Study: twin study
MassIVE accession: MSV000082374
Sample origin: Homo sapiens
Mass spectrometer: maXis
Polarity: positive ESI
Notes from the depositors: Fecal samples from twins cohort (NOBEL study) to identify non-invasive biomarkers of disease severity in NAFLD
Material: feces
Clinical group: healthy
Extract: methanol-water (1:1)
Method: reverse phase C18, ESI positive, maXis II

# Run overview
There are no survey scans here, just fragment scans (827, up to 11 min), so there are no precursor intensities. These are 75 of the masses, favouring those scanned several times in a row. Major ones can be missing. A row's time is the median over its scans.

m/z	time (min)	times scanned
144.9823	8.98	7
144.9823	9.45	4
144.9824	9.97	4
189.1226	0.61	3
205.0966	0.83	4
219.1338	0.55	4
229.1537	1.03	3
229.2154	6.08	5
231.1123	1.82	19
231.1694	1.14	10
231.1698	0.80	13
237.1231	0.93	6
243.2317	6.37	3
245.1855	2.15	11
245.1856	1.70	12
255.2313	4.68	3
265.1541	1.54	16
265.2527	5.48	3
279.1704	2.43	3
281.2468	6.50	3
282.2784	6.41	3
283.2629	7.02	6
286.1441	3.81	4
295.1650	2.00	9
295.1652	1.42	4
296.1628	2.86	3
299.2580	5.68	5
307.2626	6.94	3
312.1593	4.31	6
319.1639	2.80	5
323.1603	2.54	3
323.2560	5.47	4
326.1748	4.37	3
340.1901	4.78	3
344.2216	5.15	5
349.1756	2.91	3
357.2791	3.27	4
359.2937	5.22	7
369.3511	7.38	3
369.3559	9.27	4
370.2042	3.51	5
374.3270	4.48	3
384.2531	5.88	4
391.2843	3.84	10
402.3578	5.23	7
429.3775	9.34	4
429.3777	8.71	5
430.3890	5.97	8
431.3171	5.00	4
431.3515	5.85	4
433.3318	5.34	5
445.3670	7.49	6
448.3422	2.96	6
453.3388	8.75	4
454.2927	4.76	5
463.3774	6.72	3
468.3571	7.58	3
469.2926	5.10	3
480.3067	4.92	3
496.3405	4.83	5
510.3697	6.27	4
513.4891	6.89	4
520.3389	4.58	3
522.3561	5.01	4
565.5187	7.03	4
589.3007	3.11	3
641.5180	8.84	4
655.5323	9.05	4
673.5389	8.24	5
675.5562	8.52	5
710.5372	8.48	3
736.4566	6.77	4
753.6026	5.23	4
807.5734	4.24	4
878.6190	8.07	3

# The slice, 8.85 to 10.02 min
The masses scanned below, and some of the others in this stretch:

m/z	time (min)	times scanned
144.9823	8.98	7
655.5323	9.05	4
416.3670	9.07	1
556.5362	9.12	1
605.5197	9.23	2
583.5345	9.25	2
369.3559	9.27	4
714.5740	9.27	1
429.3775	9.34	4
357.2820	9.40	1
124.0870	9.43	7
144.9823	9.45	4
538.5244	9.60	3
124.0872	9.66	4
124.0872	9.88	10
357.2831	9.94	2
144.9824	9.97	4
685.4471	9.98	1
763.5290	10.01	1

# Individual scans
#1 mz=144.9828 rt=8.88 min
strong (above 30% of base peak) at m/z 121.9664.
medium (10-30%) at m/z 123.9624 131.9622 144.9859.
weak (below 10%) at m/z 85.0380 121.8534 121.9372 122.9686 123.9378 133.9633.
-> Likely inorganic or metal-containing ion. Estimated probability 0.80.

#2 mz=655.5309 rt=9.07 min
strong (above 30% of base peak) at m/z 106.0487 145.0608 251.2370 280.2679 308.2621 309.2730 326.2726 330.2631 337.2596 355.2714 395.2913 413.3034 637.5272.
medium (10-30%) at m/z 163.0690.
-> Best ion formula, uncertain: C42H71O5+. A better scan would help confirm this. Much of the strong signal is not assigned to this ion.

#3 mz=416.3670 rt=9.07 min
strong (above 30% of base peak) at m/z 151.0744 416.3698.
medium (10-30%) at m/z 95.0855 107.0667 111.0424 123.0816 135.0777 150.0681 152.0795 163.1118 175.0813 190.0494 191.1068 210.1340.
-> Low-mass fragments fit 163.1118 C11H15O+, 95.0855 C7H11+.

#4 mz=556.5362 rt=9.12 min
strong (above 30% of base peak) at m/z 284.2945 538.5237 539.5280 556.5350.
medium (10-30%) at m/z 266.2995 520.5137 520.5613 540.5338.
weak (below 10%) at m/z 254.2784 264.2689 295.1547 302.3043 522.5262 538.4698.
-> Precursor loses H2O to 538.5237, 2 H2O to 520.5137.

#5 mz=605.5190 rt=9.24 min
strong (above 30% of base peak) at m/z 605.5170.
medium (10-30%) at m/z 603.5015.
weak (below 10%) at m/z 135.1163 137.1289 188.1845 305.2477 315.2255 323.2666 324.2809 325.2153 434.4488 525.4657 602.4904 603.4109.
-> Best ion formula, uncertain: C37H70N2O2P+. A better scan would help confirm this.

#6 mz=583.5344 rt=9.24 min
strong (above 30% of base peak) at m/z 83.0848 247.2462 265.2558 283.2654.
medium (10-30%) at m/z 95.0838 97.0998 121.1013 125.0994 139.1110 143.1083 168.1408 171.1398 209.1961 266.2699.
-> Low-mass fragments fit 121.1013 C9H13+, 97.0998 C7H13+, 83.0848 C6H11+.

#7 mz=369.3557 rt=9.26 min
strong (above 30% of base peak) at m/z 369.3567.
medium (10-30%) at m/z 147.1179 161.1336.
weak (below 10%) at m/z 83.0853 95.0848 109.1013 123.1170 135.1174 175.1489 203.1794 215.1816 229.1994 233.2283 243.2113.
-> Low-mass fragments fit 123.1170 C9H15+, 109.1013 C8H13+, 95.0848 C7H11+, 83.0853 C6H11+.

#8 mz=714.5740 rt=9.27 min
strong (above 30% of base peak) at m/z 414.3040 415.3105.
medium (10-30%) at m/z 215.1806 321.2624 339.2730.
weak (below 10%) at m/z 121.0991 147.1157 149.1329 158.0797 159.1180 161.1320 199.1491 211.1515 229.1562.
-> Low-mass fragments fit 161.1320 C12H17+, 147.1157 C11H15+.

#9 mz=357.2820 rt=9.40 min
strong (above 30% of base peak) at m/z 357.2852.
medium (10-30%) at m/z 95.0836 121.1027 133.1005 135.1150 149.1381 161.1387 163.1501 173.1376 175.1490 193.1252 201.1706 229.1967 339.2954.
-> Low-mass fragments fit 173.1376 C7H17N4O+, 161.1387 C6H17N4O+, 149.1381 C5H17N4O+, 133.1005 C10H13+.

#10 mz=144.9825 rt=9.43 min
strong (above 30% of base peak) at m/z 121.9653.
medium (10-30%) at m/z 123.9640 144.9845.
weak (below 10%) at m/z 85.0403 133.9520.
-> Best ion formula, uncertain: C5H2N2NaS+. Much of the strong signal is not assigned to this ion.

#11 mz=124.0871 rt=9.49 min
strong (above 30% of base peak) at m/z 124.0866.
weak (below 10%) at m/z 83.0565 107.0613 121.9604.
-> Ion formula C6H10N3+; adduct and structure open. A better scan would help confirm this.

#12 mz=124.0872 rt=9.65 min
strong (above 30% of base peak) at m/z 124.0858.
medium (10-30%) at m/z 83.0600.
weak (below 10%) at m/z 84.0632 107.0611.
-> Ion formula C6H10N3+; adduct and structure open. Estimated probability 1.00.
Annotated peaks: m/z 124.0858 C6H10N3+ precursor | m/z 83.0600 C4H7N2+ (loss of C2H3N)

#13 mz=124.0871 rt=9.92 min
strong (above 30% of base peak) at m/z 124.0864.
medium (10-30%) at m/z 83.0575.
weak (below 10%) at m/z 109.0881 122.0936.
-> Best ion formula, uncertain: C6H10N3+.

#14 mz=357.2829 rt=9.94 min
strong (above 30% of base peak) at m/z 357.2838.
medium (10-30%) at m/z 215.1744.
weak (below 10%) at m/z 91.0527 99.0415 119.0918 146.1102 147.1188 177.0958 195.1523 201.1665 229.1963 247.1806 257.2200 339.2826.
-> No confident match or formula.

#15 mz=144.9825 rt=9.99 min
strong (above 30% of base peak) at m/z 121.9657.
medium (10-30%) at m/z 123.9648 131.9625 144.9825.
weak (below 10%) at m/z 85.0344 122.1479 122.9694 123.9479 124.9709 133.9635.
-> Likely inorganic or metal-containing ion. Estimated probability 0.80.

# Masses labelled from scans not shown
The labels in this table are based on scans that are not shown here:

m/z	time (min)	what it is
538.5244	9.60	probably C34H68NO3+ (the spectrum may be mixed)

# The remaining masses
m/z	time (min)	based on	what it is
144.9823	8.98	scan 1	probably an inorganic or metal-containing ion
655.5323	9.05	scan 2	tentatively C42H71O5+ (the spectrum may be mixed)
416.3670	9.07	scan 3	no label
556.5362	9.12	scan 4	no label
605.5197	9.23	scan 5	tentatively C37H70N2O2P+
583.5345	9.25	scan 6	no label
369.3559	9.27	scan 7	no label
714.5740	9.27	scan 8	no label
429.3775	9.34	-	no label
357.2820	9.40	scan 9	no label
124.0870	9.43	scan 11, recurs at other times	probably C6H10N3+ (perhaps background, or a peak's tail)
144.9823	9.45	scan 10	tentatively C5H2N2NaS+ (the spectrum may be mixed)
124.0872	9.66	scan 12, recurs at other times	C6H10N3+ (perhaps background, or a peak's tail)
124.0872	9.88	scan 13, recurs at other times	tentatively C6H10N3+ (perhaps background, or a peak's tail)
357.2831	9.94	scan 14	no label
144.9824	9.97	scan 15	probably an inorganic or metal-containing ion
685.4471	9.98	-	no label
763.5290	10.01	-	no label